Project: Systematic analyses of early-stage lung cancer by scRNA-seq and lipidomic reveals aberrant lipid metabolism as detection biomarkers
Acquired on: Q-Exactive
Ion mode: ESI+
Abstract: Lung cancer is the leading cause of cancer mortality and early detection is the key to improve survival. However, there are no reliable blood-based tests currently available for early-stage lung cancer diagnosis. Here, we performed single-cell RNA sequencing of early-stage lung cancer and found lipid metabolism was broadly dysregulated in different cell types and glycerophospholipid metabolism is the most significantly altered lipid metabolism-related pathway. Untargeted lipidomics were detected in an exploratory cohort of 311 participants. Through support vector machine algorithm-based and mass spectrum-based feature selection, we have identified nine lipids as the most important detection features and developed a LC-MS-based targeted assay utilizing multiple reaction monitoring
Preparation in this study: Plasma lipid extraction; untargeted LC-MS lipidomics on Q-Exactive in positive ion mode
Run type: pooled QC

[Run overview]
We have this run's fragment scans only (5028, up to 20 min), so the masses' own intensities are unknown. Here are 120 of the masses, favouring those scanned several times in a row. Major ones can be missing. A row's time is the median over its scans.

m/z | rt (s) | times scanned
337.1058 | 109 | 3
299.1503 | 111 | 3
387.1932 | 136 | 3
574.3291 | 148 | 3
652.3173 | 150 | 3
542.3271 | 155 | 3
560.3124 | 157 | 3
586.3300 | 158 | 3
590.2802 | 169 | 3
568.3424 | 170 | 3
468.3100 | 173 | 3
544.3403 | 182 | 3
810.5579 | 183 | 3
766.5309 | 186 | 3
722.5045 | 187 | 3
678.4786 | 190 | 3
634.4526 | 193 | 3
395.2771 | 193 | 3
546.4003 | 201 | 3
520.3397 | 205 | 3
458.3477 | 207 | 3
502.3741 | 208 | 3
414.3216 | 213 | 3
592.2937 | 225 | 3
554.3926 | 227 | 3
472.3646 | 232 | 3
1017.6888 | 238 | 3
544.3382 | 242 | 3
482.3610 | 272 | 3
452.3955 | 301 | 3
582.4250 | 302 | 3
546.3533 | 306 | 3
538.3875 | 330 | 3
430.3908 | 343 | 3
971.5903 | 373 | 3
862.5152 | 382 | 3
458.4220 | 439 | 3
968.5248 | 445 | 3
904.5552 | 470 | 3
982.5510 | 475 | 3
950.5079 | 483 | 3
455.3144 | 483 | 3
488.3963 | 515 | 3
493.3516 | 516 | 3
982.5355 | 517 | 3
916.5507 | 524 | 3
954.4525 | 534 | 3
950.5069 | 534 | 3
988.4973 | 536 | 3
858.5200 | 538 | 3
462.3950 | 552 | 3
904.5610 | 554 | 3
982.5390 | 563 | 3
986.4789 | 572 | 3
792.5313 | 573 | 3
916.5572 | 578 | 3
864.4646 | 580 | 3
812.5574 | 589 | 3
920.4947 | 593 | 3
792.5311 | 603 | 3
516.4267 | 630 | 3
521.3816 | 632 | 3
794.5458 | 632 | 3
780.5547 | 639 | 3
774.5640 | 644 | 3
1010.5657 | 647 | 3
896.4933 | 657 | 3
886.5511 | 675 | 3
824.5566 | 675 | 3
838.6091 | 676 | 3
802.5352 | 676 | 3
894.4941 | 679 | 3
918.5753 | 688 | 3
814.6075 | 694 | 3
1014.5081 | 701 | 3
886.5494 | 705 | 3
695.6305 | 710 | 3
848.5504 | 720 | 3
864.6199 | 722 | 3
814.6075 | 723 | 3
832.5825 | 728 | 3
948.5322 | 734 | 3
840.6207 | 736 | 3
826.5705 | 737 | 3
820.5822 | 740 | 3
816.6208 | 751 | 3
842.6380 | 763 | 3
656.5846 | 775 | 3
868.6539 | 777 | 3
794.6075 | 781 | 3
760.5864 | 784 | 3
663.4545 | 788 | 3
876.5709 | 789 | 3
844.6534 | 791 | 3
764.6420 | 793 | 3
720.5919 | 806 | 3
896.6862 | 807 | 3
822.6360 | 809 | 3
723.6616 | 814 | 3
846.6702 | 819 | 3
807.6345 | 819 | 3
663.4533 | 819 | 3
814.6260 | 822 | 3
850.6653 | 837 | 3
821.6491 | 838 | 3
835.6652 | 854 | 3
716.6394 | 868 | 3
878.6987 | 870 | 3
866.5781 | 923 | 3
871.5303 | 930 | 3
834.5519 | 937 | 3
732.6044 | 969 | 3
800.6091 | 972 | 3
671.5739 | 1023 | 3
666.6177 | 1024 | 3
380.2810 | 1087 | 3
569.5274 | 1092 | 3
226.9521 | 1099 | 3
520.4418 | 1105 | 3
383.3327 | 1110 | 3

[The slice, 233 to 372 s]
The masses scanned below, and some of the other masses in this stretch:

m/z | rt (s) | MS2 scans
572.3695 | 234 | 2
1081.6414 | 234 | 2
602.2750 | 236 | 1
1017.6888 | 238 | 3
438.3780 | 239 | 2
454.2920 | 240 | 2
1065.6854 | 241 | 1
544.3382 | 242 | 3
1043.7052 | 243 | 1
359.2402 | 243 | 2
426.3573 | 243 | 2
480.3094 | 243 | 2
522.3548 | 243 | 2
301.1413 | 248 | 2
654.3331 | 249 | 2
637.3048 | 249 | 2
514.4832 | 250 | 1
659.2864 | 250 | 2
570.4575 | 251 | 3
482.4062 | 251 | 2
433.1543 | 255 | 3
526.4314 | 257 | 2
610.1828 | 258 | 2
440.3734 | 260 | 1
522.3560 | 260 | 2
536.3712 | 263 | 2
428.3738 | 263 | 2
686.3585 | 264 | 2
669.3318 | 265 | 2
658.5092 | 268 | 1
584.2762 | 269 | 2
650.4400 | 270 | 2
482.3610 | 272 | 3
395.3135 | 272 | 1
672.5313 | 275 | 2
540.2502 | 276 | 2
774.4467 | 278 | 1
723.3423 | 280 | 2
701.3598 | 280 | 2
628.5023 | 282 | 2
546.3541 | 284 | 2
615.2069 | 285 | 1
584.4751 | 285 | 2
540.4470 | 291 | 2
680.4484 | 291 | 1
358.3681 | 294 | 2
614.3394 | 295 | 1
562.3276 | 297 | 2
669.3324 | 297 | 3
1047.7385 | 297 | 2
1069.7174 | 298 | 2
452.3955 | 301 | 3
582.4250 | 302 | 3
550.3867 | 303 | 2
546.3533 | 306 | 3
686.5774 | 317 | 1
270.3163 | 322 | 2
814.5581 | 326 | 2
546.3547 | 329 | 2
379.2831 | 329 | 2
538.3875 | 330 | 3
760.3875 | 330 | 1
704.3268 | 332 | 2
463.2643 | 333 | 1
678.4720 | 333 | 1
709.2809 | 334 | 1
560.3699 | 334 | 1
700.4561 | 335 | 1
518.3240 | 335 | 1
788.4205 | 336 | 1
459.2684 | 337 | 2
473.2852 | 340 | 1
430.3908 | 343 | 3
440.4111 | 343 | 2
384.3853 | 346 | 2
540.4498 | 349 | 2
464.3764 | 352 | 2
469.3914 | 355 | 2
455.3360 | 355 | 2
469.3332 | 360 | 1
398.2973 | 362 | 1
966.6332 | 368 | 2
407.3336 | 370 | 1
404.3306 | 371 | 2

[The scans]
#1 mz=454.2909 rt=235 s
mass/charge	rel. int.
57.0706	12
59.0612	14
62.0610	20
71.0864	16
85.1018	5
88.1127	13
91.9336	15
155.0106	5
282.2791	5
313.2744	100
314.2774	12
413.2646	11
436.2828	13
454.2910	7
Lipid: LPE 16:0 (C21H44NO7P, [M+H]+). The spectrum gives chain length, not branching or attachment site.
Peak formulas, by exact mass: 57.0706 C4H9+; 62.0610 C2H8NO+; 71.0864 C5H11+; 85.1018 C6H13+; 88.1127 C5H14N+; 155.0106 C3H8O5P+; 282.2791 C18H36NO+; 313.2744 C19H37O3+; 436.2828 C21H43NO6P+ (H2O lost); 454.2910 C21H45NO7P+ precursor

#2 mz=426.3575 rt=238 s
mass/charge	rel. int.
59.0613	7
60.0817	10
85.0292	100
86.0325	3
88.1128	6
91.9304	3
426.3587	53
Composition C25H48NO4+; not identified further.
Peak formulas, by exact mass: 60.0817 C3H10N+; 85.0292 C4H5O2+; 88.1128 C5H14N+; 426.3587 C25H48NO4+ precursor

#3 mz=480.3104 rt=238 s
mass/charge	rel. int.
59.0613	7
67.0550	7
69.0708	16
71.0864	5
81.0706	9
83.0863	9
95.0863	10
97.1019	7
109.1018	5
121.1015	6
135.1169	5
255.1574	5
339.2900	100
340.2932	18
LPE 18:1, C23H46NO7P, [M+H]+; lysophosphatidylethanolamine by its class-specific fragments.
Peak formulas, by exact mass: 67.0550 C5H7+; 69.0708 C5H9+; 71.0864 C5H11+; 81.0706 C6H9+; 83.0863 C6H11+; 95.0863 C7H11+; 97.1019 C7H13+; 109.1018 C8H13+; 121.1015 C9H13+; 135.1169 C10H15+; 339.2900 C21H39O3+

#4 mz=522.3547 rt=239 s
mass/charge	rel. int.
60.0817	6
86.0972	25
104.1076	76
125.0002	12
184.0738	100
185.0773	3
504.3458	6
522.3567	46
Fragments are those of a lysophosphatidylcholine. Mass fits LPC 18:1, C26H52NO7P, as [M+H]+.
Peak formulas, by exact mass: 60.0817 C3H10N+; 86.0972 C5H12N+; 104.1076 C5H14NO+; 125.0002 C2H6O4P+; 184.0738 C5H15NO4P+; 504.3458 C26H51NO6P+ (H2O lost); 522.3567 C26H53NO7P+ precursor

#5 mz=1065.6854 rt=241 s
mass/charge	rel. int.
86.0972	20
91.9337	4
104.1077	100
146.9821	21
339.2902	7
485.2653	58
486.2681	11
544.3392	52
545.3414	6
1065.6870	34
Comes out with scan 4, and the two masses fit one molecule, C26H52NO7P, as [M+H]+ there and [2M+Na]+ here. That would make the ion C52H104N2NaO14P2+.
Peak formulas, by exact mass: 86.0972 C5H12N+; 104.1077 C5H14NO+; 1065.6870 C52H104N2NaO14P2+ precursor

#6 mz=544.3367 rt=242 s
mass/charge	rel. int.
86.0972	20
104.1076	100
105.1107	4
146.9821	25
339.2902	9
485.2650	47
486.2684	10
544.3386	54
Comes out with scan 4, and the two masses fit one molecule, C26H52NO7P, as [M+H]+ there and [M+Na]+ here. C26H52NO7P, seen as [M+Na]+: LPC 18:1.
Peak formulas, by exact mass: 86.0972 C5H12N+; 104.1076 C5H14NO+; 146.9821 C2H5NaO4P+; 485.2650 C23H43NaO7P+ (C3H9N lost); 544.3386 C26H52NNaO7P+ precursor

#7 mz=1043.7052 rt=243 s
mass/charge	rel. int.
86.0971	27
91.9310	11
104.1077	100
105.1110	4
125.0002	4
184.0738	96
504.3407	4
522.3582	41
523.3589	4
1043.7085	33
Appears at about the same time as scan 4, and together they fit one molecule, C26H52NO7P, as [M+H]+ there and [2M+H]+ here. That would make the ion C52H105N2O14P2+.
Peak formulas, by exact mass: 86.0971 C5H12N+; 104.1077 C5H14NO+; 125.0002 C2H6O4P+; 184.0738 C5H15NO4P+; 1043.7085 C52H105N2O14P2+ precursor

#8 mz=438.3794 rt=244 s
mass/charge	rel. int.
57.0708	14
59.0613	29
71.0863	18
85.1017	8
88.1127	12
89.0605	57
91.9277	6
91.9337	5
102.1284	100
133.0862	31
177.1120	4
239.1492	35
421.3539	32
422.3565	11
Ion formula probably C23H52NO6+.
Peak formulas, by exact mass: 57.0708 C4H9+; 71.0863 C5H11+; 85.1017 C6H13+; 239.1492 C10H23O6+; 421.3539 C23H49O6+ (NH3 lost)

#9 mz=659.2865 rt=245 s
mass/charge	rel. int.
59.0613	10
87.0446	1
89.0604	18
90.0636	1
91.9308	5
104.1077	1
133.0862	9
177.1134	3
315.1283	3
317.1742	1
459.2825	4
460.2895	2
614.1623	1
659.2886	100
Tentatively CC(C)(C)c1ccc(OP2(=O)OCC3(CO2)COP(=O)(Oc2ccc(C(C)(C)C)cc2C(C)(C)C)OC3)c(C(C)(C)C)c1 (C33H50O8P2, [M+Na]+). Another ion of the same compound would help confirm this.
Peak formulas, by exact mass: 87.0446 C4H7O2+; 659.2886 C33H50NaO8P2+ precursor

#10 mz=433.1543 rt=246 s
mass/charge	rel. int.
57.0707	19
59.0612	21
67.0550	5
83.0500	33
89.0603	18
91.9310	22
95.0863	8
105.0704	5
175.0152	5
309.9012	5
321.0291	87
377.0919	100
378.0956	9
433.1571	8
Mass differences fit C4H8 to 377.0919. Fragments with one fitting formula: 95.0863 C7H11+, 89.0603 C4H9O2+, 67.0550 C5H7+, 59.0612 C2H7N2+, 57.0707 C4H9+. Possible markers: 89.0603 (polyethylene glycol unit). Tentative formulas, best first: C20H25N4O5S+ 0.19. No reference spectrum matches.

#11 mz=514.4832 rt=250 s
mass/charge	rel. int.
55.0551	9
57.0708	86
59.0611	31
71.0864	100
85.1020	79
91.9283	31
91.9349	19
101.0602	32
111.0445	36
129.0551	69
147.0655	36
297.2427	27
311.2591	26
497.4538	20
Likely formula C31H60O4 ([M+NH4]+, ion C31H64NO4+).
Candidates for C31H60O4 [M+NH4]+, with the chance of each: 1-O-dodecyl 6-O-tridecyl hexanedioate, CCCCCCCCCCCCCOC(=O)CCCCC(=O)OCCCCCCCCCCCC (11%); CC(C)CCCCCCCCCCOC(=O)CCCCC(=O)OCCCCCCCCCC(C)C (in silico) (4%); none of these (85%)
Peak formulas, by exact mass: 55.0551 C4H7+; 57.0708 C4H9+; 71.0864 C5H11+; 85.1020 C6H13+; 101.0602 C5H9O2+; 111.0445 C6H7O2+; 129.0551 C6H9O3+; 147.0655 C6H11O4+

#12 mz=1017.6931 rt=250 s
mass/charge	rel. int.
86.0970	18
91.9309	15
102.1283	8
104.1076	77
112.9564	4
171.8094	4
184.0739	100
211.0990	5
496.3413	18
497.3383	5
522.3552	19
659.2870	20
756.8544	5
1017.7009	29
Fragments with one fitting formula: 104.1076 C5H14NO+, 102.1283 C6H16N+, 86.0970 C5H12N+. Possible markers: 104.1076 (choline). Formula: undetermined. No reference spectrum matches.

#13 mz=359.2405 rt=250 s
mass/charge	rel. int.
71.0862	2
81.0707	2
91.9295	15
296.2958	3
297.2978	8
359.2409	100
Composition C17H36NaO6+; not identified further. Another ion of the same compound would help confirm this.

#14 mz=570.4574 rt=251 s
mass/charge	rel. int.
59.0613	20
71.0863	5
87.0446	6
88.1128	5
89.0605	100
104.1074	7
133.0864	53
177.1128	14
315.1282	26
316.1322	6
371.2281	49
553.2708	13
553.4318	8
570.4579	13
Likely formula C29H60O9 ([M+NH4]+, ion C29H64NO9+). A better scan would help confirm this.
Candidates for C29H60O9 [M+NH4]+, with the chance of each: CCCCCCCCCCCC(C)OCCOCCOCCOCCOCCOCCOCCOCCO (23%); CCCCCCCCCCCCCOCCOCCOCCOCCOCCOCCOCCOCCO (13%); CCCCCCCCCCC(CC)OCCOCCOCCOCCOCCOCCOCCOCCO (in silico) (3%); CCCCCCC(CCCCCC)OCCOCCOCCOCCOCCOCCOCCOCCO (in silico) (3%); none of these (58%)
Peak formulas, by exact mass: 71.0863 C5H11+; 87.0446 C4H7O2+; 89.0605 C4H9O2+; 133.0864 C6H13O3+; 177.1128 C8H17O4+; 371.2281 C16H35O9+; 553.4318 C29H61O9+ (NH3 lost); 570.4579 C29H64NO9+ precursor

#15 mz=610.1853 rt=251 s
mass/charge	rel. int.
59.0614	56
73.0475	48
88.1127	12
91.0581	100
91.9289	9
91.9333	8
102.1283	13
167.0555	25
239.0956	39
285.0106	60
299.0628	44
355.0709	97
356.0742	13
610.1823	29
Reads as siloxane background ion.

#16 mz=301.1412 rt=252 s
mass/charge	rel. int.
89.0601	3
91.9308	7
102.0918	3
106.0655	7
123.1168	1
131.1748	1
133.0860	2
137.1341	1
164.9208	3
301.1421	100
Fragments with one fitting formula: 137.1341 C10H17+, 106.0655 C7H8N+, 89.0601 C4H9O2+. Possible markers: 89.0601 (polyethylene glycol unit). Formula: undetermined. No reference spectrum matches.

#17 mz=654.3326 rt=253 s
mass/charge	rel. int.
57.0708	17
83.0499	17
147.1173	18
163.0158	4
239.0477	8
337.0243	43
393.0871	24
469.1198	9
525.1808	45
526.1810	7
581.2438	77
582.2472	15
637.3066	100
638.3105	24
Comes out with scan 9, and together they fit one molecule, C33H50O8P2, as [M+Na]+ there and [M+NH4]+ here. The ion is then C33H54NO8P2+.
Candidates for C33H50O8P2 [M+NH4]+, with the chance of each: CC(C)(C)c1ccc(OP2(=O)OCC3(CO2)COP(=O)(Oc2ccc(C(C)(C)C)cc2C(C)(C)C)OC3)c(C(C)(C)C)c1 (51%); none of these (49%)
Peak formulas, by exact mass: 57.0708 C4H9+; 83.0499 C5H7O+; 147.1173 C11H15+; 163.0158 C5H8O4P+; 239.0477 C11H12O4P+; 393.0871 C15H23O8P2+; 469.1198 C21H27O8P2+; 525.1808 C25H35O8P2+; 526.1810 C24H34NO8P2+; 581.2438 C29H43O8P2+ (C4H11N lost); 637.3066 C33H51O8P2+ (NH3 lost)

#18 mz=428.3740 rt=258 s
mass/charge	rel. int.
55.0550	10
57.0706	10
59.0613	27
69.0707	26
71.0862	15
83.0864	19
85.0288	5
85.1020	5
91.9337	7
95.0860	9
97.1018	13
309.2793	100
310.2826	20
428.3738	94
Composition C25H50NO4+; not identified further.
Candidates for C25H50NO4 [M]+, with the chance of each: CCCCCCCCC=CCCCCCCCC(=O)OCC[N+](C)(CCO)CCO (21%); CCCCCCCCC=CCCCCCCCC(=O)OCC[N+](C)(C)CC(O)CO (4%); none of these (75%)
Peak formulas, by exact mass: 55.0550 C4H7+; 57.0706 C4H9+; 69.0707 C5H9+; 71.0862 C5H11+; 83.0864 C6H11+; 85.0288 C4H5O2+; 85.1020 C6H13+; 95.0860 C7H11+; 97.1018 C7H13+; 309.2793 C20H37O2+; 428.3738 C25H50NO4+ precursor

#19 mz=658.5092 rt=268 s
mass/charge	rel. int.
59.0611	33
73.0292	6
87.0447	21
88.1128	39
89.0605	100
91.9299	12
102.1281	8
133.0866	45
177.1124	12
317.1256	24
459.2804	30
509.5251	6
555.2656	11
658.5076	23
Composition C33H72NO11+; not identified further.
Peak formulas, by exact mass: 73.0292 C3H5O2+; 87.0447 C4H7O2+; 89.0605 C4H9O2+; 133.0866 C6H13O3+; 177.1124 C8H17O4+; 459.2804 C20H43O11+; 658.5076 C33H72NO11+ precursor

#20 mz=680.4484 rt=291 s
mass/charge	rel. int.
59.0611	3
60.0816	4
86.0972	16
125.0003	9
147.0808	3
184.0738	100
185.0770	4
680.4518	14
Composition C34H67NO10P+; not identified further.
Peak formulas, by exact mass: 86.0972 C5H12N+; 125.0003 C2H6O4P+; 184.0738 C5H15NO4P+; 680.4518 C34H67NO10P+ precursor

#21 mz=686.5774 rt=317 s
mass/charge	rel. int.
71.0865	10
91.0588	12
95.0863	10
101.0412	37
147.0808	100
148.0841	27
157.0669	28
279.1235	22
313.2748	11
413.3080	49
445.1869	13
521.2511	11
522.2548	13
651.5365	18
Fragments with one fitting formula: 95.0863 C7H11+, 71.0865 C5H11+. Formula: undetermined. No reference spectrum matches.

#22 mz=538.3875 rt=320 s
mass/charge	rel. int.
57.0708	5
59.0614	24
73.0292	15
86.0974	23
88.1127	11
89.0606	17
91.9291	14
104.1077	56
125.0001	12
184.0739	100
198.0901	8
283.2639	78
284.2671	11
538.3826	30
LPC 19:0, C27H56NO7P, [M+H]+; lysophosphatidylcholine by its class-specific fragments.
Peak formulas, by exact mass: 57.0708 C4H9+; 73.0292 C3H5O2+; 86.0974 C5H12N+; 88.1127 C5H14N+; 104.1077 C5H14NO+; 125.0001 C2H6O4P+; 184.0739 C5H15NO4P+; 198.0901 C6H17NO4P+; 283.2639 C18H35O2+

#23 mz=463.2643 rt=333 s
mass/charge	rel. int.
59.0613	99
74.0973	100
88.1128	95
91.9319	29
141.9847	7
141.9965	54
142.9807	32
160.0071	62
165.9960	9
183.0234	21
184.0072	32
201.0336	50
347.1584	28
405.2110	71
Fragments with one fitting formula: 88.1128 C5H14N+, 74.0973 C4H12N+, 59.0613 C2H7N2+. Tentative formulas, best first: C25H39N2O4S+ 0.08. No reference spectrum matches.

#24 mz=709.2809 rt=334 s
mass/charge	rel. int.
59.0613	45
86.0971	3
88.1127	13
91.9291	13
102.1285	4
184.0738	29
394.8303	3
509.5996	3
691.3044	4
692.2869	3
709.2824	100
Fragments with one fitting formula: 102.1285 C6H16N+, 88.1127 C5H14N+, 86.0971 C5H12N+, 59.0613 C2H7N2+. Formula: undetermined. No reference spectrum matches.

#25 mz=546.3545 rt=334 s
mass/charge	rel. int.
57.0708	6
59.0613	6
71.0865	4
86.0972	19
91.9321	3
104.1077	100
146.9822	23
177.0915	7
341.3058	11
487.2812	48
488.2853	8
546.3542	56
Likely formula C26H54NO7P ([M+Na]+, ion C26H54NNaO7P+). Likely class: Glycerophospholipids.
Peak formulas, by exact mass: 57.0708 C4H9+; 71.0865 C5H11+; 86.0972 C5H12N+; 104.1077 C5H14NO+; 146.9822 C2H5NaO4P+; 177.0915 C11H13O2+; 341.3058 C21H41O3+; 487.2812 C23H45NaO7P+ (C3H9N lost); 546.3542 C26H54NNaO7P+ precursor

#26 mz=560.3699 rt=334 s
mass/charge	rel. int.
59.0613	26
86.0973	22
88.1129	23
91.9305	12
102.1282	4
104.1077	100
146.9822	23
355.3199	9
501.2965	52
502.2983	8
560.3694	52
This mass peaks at the same time as that of scan 22, and the two masses fit one molecule, C27H56NO7P, as [M+H]+ there and [M+Na]+ here. Probably LPC 19:0, C27H56NO7P, as [M+Na]+.
Peak formulas, by exact mass: 86.0973 C5H12N+; 88.1129 C5H14N+; 104.1077 C5H14NO+; 146.9822 C2H5NaO4P+; 501.2965 C24H47NaO7P+ (C3H9N lost); 560.3694 C27H56NNaO7P+ precursor

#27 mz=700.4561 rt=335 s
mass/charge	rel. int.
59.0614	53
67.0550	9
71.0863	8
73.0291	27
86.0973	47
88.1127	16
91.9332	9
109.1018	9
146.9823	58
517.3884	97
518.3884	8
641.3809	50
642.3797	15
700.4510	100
Likely formula C35H68NO9P ([M+Na]+, ion C35H68NNaO9P+). Likely class: Glycerophospholipids. Another ion of the same compound would help confirm this.
Peak formulas, by exact mass: 67.0550 C5H7+; 71.0863 C5H11+; 73.0291 C3H5O2+; 86.0973 C5H12N+; 88.1127 C5H14N+; 109.1018 C8H13+; 146.9823 C2H5NaO4P+; 641.3809 C32H59NaO9P+ (C3H9N lost); 642.3797 C31H58NNaO9P+ (C4H10 lost); 700.4510 C35H68NNaO9P+ precursor

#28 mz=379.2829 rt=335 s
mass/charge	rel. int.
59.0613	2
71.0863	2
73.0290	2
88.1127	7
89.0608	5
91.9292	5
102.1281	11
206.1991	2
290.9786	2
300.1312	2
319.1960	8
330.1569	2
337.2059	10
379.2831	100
Fragments with one fitting formula: 102.1281 C6H16N+, 89.0608 C4H9O2+, 88.1127 C5H14N+, 73.0290 C3H5O2+, 71.0863 C5H11+, 59.0613 C2H7N2+. Possible markers: 89.0608 (polyethylene glycol unit). Formula: undetermined. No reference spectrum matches.

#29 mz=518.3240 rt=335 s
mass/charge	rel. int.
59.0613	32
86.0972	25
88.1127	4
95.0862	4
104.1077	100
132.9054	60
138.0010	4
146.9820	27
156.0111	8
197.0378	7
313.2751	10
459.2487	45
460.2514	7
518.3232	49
Tentatively the lipid LPC 16:0 (C24H50NO7P, [M+Na]+).
Peak formulas, by exact mass: 86.0972 C5H12N+; 88.1127 C5H14N+; 95.0862 C7H11+; 104.1077 C5H14NO+; 146.9820 C2H5NaO4P+; 313.2751 C19H37O3+; 459.2487 C21H41NaO7P+ (C3H9N lost); 518.3232 C24H50NNaO7P+ precursor

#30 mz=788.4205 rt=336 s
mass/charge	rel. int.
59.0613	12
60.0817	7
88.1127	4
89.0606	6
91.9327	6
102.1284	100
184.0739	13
Fragments with one fitting formula: 102.1284 C6H16N+, 89.0606 C4H9O2+, 60.0817 C3H10N+, 59.0613 C2H7N2+. Formula: undetermined. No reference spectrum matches.

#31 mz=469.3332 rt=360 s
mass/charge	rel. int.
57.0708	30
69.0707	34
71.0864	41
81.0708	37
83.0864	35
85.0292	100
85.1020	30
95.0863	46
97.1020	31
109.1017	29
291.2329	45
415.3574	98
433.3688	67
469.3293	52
Fragments with one fitting formula: 109.1017 C8H13+, 97.1020 C7H13+, 95.0863 C7H11+, 85.1020 C6H13+, 85.0292 C4H5O2+, 83.0864 C6H11+, 81.0708 C6H9+, 71.0864 C5H11+, 69.0707 C5H9+, 57.0708 C4H9+. Formula: undetermined. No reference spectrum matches.

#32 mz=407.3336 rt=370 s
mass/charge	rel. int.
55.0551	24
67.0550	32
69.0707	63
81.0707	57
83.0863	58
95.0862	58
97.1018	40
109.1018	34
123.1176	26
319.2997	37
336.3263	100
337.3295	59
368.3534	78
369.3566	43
Fragments with one fitting formula: 123.1176 C9H15+, 109.1018 C8H13+, 97.1018 C7H13+, 95.0862 C7H11+, 83.0863 C6H11+, 81.0707 C6H9+, 69.0707 C5H9+, 67.0550 C5H7+, 55.0551 C4H7+. Formula: undetermined. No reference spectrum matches.

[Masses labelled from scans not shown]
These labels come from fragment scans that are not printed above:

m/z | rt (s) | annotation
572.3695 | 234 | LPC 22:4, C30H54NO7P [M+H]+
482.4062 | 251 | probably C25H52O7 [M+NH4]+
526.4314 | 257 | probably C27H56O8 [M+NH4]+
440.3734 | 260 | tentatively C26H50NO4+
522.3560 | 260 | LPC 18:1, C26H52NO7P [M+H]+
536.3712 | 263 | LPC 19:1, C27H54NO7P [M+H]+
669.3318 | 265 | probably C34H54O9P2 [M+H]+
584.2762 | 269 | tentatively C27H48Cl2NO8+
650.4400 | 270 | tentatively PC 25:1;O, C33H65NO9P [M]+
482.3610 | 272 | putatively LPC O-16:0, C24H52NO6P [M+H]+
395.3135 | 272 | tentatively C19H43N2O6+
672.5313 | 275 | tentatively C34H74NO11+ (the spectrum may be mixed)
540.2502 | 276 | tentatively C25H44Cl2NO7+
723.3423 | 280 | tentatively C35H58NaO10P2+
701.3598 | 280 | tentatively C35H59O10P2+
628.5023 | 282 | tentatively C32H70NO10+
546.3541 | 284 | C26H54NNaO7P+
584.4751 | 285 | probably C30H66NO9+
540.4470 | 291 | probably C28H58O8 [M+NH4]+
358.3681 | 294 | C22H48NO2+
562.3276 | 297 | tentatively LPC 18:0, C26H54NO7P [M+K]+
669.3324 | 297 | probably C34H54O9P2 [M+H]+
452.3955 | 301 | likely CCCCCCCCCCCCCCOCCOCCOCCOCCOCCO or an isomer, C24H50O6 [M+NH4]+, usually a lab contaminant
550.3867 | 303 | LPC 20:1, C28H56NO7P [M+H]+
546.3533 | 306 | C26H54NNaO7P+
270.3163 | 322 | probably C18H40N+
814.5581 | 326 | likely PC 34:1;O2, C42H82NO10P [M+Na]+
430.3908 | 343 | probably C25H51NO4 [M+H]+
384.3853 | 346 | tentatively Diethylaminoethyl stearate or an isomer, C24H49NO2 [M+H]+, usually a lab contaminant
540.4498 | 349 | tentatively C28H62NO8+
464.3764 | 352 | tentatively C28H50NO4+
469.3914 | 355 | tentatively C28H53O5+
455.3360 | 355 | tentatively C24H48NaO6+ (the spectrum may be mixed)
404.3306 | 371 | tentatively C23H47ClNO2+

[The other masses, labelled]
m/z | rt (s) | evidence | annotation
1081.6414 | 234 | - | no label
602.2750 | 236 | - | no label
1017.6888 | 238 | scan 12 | no label
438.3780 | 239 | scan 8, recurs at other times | tentatively C23H52NO6+ (perhaps background, or a peak's tail)
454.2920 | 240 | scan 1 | LPE 16:0, C21H44NO7P [M+H]+
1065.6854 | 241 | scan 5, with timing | probably [2M+Na]+ of the molecule that gives 522.3548 (LPC 18:1)
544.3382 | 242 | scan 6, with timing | probably [M+Na]+ of the molecule that gives 522.3548 (LPC 18:1)
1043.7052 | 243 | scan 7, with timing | probably [2M+H]+ of the molecule that gives 522.3548 (LPC 18:1)
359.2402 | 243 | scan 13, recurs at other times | probably C17H36NaO6+ (perhaps background, or a peak's tail)
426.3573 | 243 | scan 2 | C25H48NO4+
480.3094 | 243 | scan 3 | LPE 18:1, C23H46NO7P [M+H]+
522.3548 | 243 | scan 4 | LPC 18:1, C26H52NO7P [M+H]+
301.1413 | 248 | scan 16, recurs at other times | no label (perhaps background, or a peak's tail)
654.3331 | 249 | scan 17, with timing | probably [M+NH4]+ of the molecule that gives 659.2864 (C33H50O8P2), usually a lab contaminant
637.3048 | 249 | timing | probably [M+H]+ of the molecule that gives 659.2864 (C33H50O8P2), usually a lab contaminant
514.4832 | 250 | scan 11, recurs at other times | probably C31H60O4 [M+NH4]+ (perhaps background, or a peak's tail)
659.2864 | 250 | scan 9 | tentatively CC(C)(C)c1ccc(OP2(=O)OCC3(CO2)COP(=O)(Oc2ccc(C(C)(C)C)cc2C(C)(C)C)OC3)c(C(C)(C)C)c1, C33H50O8P2 [M+Na]+, usually a lab contaminant
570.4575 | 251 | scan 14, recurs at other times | probably C29H60O9 [M+NH4]+ (perhaps background, or a peak's tail)
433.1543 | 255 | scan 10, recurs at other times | no label (perhaps background, or a peak's tail)
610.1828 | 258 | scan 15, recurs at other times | probably a siloxane background ion (perhaps background, or a peak's tail)
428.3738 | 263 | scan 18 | C25H50NO4+
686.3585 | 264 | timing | probably [M+NH4]+ of the molecule that gives 669.3318 (C34H54O9P2)
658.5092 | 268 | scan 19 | C33H72NO11+
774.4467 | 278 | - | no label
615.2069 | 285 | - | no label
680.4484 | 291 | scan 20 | C34H67NO10P+
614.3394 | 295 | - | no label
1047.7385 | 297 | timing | probably [2M+H]+ of the molecule that gives 562.3276 (tentatively LPC 18:0)
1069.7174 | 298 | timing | probably [2M+Na]+ of the molecule that gives 562.3276 (tentatively LPC 18:0)
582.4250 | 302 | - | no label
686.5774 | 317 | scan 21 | no label
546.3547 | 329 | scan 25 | probably C26H54NO7P [M+Na]+
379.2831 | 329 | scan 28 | no label
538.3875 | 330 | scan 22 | LPC 19:0, C27H56NO7P [M+H]+
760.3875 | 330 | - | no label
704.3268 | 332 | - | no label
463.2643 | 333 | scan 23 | no label
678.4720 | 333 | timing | probably [M+H]+ of the molecule that gives 700.4561 (C35H68NO9P)
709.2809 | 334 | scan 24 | no label
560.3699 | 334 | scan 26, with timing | probably [M+Na]+ of the molecule that gives 538.3875 (LPC 19:0)
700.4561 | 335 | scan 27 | probably C35H68NO9P [M+Na]+
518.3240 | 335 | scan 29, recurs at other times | tentatively LPC 16:0, C24H50NO7P [M+Na]+ (perhaps background, or a peak's tail)
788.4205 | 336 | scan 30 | no label
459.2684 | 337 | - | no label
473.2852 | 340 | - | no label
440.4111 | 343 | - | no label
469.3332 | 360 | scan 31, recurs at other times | no label (perhaps background, or a peak's tail)
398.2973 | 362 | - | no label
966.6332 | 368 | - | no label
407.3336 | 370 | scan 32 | no label

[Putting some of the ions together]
- At 243 s, 4 masses probably come from one molecule, LPC 18:1 (C26H52NO7P): 522.3548 [M+H]+, 544.3382 [M+Na]+, 1043.7052 [2M+H]+ and 1065.6854 [2M+Na]+.
- At 250 s, 3 masses probably come from one molecule, tentatively CC(C)(C)c1ccc(OP2(=O)OCC3(CO2)COP(=O)(Oc2ccc(C(C)(C)C)cc2C(C)(C)C)OC3)c(C(C)(C)C)c1 (C33H50O8P2), usually a lab contaminant: 659.2864 [M+Na]+, 637.3048 [M+H]+ and 654.3331 [M+NH4]+.
- At 265 s, 2 masses probably come from one molecule, C34H54O9P2: 669.3318 [M+H]+ and 686.3585 [M+NH4]+.
- At 297 s, 3 masses probably come from one molecule, tentatively LPC 18:0 (C26H54NO7P): 562.3276 [M+K]+, 1047.7385 [2M+H]+ and 1069.7174 [2M+Na]+.
- At 330 s, 2 masses probably come from one molecule, LPC 19:0 (C27H56NO7P): 538.3875 [M+H]+ and 560.3699 [M+Na]+.
- At 335 s, 2 masses probably come from one molecule, C35H68NO9P: 700.4561 [M+Na]+ and 678.4720 [M+H]+.